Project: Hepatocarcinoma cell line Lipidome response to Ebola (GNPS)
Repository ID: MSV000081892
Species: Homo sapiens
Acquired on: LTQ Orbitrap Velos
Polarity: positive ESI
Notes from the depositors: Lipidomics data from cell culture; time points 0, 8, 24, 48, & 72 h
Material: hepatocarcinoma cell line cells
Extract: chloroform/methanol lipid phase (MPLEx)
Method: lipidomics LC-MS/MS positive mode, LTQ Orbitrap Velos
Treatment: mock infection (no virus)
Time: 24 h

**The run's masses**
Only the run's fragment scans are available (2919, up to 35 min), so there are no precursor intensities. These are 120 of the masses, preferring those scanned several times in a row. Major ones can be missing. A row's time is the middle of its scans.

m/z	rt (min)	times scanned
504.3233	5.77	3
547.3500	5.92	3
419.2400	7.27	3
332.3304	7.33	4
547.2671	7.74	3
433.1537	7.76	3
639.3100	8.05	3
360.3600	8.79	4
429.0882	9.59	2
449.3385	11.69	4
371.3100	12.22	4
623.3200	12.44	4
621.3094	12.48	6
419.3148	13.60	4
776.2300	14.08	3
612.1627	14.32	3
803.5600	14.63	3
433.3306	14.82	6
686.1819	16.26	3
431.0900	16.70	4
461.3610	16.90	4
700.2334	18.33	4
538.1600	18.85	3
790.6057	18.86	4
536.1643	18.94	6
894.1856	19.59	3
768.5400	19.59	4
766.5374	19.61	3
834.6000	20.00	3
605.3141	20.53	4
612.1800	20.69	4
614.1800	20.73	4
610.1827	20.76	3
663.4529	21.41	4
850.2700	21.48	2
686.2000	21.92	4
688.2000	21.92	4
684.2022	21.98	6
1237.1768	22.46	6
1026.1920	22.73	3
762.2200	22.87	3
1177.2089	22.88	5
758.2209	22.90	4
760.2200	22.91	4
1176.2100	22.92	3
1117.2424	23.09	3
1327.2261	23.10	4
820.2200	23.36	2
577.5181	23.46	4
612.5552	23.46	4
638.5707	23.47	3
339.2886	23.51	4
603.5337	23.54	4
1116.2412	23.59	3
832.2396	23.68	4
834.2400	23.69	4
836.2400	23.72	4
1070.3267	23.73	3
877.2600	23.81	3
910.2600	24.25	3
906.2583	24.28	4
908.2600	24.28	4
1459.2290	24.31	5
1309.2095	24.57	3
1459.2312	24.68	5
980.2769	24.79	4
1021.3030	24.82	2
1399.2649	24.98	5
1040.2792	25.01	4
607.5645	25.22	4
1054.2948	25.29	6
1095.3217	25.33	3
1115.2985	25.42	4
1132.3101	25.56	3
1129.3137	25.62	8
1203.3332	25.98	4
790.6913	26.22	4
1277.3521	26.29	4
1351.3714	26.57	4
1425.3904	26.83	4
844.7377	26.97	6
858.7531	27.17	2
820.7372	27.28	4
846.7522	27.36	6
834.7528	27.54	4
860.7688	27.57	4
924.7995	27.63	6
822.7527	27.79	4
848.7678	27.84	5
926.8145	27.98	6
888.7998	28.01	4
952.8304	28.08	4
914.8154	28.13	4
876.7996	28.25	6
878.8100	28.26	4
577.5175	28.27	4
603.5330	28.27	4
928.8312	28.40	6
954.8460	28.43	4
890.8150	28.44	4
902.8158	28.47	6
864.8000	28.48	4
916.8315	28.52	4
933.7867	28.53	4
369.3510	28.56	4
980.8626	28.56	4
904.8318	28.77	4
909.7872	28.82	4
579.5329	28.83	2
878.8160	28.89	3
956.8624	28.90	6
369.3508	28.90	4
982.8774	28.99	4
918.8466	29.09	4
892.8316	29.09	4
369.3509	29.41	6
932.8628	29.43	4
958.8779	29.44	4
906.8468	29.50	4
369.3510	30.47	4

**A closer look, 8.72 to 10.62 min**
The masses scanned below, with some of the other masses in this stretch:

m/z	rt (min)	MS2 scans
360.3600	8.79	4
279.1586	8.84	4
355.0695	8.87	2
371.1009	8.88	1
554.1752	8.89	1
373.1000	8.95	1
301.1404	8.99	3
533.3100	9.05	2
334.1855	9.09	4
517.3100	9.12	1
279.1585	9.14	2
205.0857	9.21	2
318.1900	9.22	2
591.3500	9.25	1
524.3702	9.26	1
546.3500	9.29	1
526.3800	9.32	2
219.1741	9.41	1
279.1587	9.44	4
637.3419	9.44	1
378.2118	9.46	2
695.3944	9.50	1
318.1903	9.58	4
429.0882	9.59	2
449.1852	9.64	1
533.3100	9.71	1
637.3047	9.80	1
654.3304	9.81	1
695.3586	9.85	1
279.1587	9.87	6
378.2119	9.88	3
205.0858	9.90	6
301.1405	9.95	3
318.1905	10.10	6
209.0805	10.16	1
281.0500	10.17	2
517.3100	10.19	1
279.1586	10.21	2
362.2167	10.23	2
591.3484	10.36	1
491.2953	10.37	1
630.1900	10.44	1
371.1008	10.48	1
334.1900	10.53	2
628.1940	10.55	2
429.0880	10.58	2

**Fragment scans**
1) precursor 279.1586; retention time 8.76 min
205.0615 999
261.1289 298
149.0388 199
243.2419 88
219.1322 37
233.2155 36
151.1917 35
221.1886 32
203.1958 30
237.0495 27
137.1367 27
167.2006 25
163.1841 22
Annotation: Ion formula C16H23O4+; adduct and structure open. This scan alone may not settle the call. Some main peaks are unassigned, so the spectrum may be mixed.

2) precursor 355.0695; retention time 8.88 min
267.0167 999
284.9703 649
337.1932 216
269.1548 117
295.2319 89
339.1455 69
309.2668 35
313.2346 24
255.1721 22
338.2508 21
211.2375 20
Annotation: Reads as siloxane background ion. This scan alone may not settle the call.

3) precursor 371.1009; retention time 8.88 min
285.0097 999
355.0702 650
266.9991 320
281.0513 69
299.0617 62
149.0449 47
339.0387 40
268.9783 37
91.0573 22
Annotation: Reads as siloxane background ion. This scan alone may not settle the call.

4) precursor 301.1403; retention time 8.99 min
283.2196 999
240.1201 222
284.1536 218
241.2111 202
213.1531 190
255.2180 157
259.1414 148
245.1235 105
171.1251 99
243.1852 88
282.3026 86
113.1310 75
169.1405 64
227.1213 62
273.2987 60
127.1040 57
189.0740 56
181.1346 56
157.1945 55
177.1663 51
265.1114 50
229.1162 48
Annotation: Ion formula C16H22NaO4+; adduct and structure open. Another ion of the same compound would help confirm this. Some main peaks are unassigned, so the spectrum may be mixed.

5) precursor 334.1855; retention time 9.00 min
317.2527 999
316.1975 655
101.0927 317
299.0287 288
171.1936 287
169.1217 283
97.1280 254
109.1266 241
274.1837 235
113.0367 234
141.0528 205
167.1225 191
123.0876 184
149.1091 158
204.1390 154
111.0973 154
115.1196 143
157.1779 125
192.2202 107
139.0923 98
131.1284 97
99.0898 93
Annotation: Ion formula C15H28NO7+; adduct and structure open. This scan alone may not settle the call. Some main peaks are unassigned, so the spectrum may be mixed.

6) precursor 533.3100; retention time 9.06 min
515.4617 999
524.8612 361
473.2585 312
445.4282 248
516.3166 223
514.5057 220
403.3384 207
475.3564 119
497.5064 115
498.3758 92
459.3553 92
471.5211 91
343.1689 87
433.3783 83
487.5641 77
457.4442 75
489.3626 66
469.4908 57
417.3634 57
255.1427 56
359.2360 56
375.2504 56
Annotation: Ion formula probably C30H45O8+. This scan alone may not settle the call. Some main peaks are unassigned, so the spectrum may be mixed.

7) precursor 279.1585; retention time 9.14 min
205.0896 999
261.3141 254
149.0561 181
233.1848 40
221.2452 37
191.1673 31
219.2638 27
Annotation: Ion formula C16H23O4+; adduct and structure open. This scan alone may not settle the call. Some main peaks are unassigned, so the spectrum may be mixed.

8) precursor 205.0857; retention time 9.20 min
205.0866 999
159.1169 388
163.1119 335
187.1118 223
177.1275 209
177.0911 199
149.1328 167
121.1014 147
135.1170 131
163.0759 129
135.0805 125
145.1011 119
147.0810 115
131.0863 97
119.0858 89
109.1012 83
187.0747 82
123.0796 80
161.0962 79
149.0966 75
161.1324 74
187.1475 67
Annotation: Ion formula probably C12H13O3+. This scan alone may not settle the call.

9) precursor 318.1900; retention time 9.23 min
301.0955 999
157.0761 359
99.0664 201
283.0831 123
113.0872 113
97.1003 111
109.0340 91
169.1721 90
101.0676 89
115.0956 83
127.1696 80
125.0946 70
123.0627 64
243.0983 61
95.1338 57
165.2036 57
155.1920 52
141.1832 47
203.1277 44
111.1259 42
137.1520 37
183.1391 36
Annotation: Ion formula C15H28NO6+; adduct and structure open. This scan alone may not settle the call. Some main peaks are unassigned, so the spectrum may be mixed.

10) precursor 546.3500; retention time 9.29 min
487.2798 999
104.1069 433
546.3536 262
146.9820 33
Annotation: Probably LPC 18:0, C26H54NO7P, as [M+Na]+.
Annotated peaks: 104.1069: C5H14NO+; 487.2798: C23H45NaO7P+ (C3H9N lost); 546.3536: precursor

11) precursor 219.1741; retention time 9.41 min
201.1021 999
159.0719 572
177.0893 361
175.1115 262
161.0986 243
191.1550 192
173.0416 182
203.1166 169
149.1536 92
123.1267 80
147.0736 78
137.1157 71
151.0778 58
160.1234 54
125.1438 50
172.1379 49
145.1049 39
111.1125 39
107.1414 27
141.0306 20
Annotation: Ion formula probably C15H23O+. This scan alone may not settle the call. Some main peaks are unassigned, so the spectrum may be mixed.

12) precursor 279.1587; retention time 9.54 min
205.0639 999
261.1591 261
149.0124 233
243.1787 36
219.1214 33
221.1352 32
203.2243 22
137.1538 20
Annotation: Ion formula C16H23O4+; adduct and structure open. This scan alone may not settle the call. Some main peaks are unassigned, so the spectrum may be mixed.

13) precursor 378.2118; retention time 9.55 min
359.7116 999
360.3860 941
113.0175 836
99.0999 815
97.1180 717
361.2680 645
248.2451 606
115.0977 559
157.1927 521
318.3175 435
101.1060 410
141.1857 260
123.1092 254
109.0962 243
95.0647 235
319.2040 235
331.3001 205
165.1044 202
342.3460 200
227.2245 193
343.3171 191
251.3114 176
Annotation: Small ions: 115.0977 C4H11N4+.

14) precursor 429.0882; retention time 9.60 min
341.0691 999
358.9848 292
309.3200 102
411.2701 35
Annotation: Reads as siloxane background ion. This scan alone may not settle the call.

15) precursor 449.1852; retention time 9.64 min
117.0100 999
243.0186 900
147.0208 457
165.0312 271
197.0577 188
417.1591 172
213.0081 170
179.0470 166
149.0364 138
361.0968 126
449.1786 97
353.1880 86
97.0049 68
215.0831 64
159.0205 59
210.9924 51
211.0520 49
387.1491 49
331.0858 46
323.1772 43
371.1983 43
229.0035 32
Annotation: Ion formula probably C20H35O7P2+.
Annotated peaks: 97.0049: CH6O3P+; 147.0208: C5H8O3P+; 149.0364: C5H10O3P+; 159.0205: C6H8O3P+; 165.0312: C5H10O4P+; 179.0470: C6H12O4P+; 210.9924: C5H9O5P2+; 211.0520: C10H12O3P+; 213.0081: C5H11O5P2+; 215.0831: C10H16O3P+; 243.0186: C6H13O6P2+; 323.1772: C18H28O3P+ (C2H7O4P lost); 331.0858: C14H21O5P2+ (C6H14O2 lost); 353.1880: C19H30O4P+ (CH5O3P lost); 361.0968: C15H23O6P2+ (C5H12O lost); 387.1491: C18H29O5P2+ (C2H6O2 lost); 417.1591: C19H31O6P2+ (CH4O lost)

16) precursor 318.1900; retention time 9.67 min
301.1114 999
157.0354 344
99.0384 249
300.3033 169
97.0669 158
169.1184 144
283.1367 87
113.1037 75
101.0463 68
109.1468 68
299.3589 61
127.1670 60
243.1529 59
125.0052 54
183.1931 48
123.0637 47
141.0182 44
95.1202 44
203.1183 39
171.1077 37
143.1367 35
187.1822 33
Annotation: Ion formula C15H28NO6+; adduct and structure open. This scan alone may not settle the call. Some main peaks are unassigned, so the spectrum may be mixed.

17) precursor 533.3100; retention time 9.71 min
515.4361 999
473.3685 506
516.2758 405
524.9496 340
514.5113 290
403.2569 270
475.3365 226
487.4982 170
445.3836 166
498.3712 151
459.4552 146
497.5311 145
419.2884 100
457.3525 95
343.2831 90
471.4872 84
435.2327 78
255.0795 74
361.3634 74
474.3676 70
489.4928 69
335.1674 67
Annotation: Ion formula probably C30H45O8+. This scan alone may not settle the call. Some main peaks are unassigned, so the spectrum may be mixed.

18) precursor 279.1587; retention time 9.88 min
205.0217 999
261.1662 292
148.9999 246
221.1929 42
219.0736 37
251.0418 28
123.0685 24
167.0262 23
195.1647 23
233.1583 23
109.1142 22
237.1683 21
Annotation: Ion formula C16H23O4+; adduct and structure open. This scan alone may not settle the call. Some main peaks are unassigned, so the spectrum may be mixed.

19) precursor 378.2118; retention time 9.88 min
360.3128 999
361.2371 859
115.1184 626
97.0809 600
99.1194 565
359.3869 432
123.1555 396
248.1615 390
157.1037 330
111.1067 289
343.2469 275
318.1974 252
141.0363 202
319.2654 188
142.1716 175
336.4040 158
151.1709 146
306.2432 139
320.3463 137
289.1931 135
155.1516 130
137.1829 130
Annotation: Ion formula probably C17H32NO8+. The call may need more than this one scan. Some main peaks are unassigned, so the spectrum may be mixed.

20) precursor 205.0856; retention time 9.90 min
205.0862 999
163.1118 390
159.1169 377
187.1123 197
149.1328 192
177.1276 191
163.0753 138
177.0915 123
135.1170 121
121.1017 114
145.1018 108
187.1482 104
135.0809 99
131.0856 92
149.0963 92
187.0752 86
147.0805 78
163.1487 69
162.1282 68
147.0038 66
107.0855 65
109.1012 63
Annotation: Ion formula probably C12H13O3+. This scan alone may not settle the call.

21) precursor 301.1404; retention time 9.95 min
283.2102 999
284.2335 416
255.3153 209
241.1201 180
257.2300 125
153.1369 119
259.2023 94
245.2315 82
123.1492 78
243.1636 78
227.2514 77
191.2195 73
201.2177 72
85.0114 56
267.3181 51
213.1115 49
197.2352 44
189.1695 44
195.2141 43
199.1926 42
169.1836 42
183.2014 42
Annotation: Ion formula C16H22NaO4+; adduct and structure open. Another ion of the same compound would help confirm this. Some main peaks are unassigned, so the spectrum may be mixed.

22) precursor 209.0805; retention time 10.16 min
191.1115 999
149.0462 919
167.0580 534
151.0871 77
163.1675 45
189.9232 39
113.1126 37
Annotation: Ion formula probably C11H13O4+. Some main peaks are unassigned, so the spectrum may be mixed.

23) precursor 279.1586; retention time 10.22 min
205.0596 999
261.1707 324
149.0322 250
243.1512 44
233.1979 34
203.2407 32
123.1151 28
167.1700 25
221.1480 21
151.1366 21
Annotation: Ion formula C16H23O4+; adduct and structure open. This scan alone may not settle the call. Some main peaks are unassigned, so the spectrum may be mixed.

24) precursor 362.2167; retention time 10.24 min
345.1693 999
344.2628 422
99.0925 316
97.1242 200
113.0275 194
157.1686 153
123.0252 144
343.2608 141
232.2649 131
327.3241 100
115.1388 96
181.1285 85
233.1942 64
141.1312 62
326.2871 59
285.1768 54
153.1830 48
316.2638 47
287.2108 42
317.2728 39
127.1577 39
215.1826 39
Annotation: Ion formula C17H32NO7+; adduct and structure open. This scan alone may not settle the call. Some main peaks are unassigned, so the spectrum may be mixed.

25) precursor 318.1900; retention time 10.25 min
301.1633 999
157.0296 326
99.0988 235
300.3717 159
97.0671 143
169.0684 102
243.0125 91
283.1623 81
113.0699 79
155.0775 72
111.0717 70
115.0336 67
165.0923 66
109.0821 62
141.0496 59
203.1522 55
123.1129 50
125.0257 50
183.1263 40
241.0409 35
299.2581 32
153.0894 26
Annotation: Ion formula C15H28NO6+; adduct and structure open. This scan alone may not settle the call.

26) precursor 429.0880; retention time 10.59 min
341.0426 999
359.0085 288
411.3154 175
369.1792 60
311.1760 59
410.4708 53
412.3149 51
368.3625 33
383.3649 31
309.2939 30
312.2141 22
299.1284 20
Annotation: Reads as siloxane background ion. This scan alone may not settle the call.

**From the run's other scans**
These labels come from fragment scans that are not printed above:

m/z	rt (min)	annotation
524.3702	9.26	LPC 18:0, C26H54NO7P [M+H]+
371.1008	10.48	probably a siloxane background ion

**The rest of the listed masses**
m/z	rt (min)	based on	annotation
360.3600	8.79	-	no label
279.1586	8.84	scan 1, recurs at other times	probably C16H23O4+ (the spectrum may be mixed) (perhaps background, or a peak's tail)
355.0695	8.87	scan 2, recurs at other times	probably a siloxane background ion (perhaps background, or a peak's tail)
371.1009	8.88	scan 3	probably a siloxane background ion
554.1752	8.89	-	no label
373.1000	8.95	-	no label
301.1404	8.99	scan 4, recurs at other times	probably C16H22NaO4+ (the spectrum may be mixed) (perhaps background, or a peak's tail)
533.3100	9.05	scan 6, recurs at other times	tentatively C30H45O8+ (the spectrum may be mixed) (perhaps background, or a peak's tail)
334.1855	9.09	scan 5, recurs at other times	probably C15H28NO7+ (the spectrum may be mixed) (perhaps background, or a peak's tail)
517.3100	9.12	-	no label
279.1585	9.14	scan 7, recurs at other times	probably C16H23O4+ (the spectrum may be mixed) (perhaps background, or a peak's tail)
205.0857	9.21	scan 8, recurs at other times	tentatively C12H13O3+ (perhaps background, or a peak's tail)
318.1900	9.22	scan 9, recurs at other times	probably C15H28NO6+ (the spectrum may be mixed) (perhaps background, or a peak's tail)
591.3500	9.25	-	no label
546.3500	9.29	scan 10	likely LPC 18:0, C26H54NO7P [M+Na]+
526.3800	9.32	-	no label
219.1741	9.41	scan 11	tentatively C15H23O+ (the spectrum may be mixed)
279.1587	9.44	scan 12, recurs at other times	probably C16H23O4+ (the spectrum may be mixed) (perhaps background, or a peak's tail)
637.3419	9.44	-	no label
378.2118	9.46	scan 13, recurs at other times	no label (perhaps background, or a peak's tail)
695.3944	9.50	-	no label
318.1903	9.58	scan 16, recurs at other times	probably C15H28NO6+ (the spectrum may be mixed) (perhaps background, or a peak's tail)
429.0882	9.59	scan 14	probably a siloxane background ion
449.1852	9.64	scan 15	tentatively C20H35O7P2+
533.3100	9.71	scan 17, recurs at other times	tentatively C30H45O8+ (the spectrum may be mixed) (perhaps background, or a peak's tail)
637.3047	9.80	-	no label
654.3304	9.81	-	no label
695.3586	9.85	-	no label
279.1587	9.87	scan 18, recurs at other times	probably C16H23O4+ (the spectrum may be mixed) (perhaps background, or a peak's tail)
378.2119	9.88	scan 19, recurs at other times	tentatively C17H32NO8+ (the spectrum may be mixed) (perhaps background, or a peak's tail)
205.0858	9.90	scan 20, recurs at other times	tentatively C12H13O3+ (perhaps background, or a peak's tail)
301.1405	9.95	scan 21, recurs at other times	probably C16H22NaO4+ (the spectrum may be mixed) (perhaps background, or a peak's tail)
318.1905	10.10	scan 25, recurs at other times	probably C15H28NO6+ (perhaps background, or a peak's tail)
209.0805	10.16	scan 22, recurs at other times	tentatively C11H13O4+ (the spectrum may be mixed) (perhaps background, or a peak's tail)
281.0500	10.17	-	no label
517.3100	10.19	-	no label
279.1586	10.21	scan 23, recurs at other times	probably C16H23O4+ (the spectrum may be mixed) (perhaps background, or a peak's tail)
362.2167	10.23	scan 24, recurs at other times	probably C17H32NO7+ (the spectrum may be mixed) (perhaps background, or a peak's tail)
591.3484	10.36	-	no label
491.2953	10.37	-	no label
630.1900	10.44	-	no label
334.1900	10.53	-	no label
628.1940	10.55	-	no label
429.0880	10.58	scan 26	probably a siloxane background ion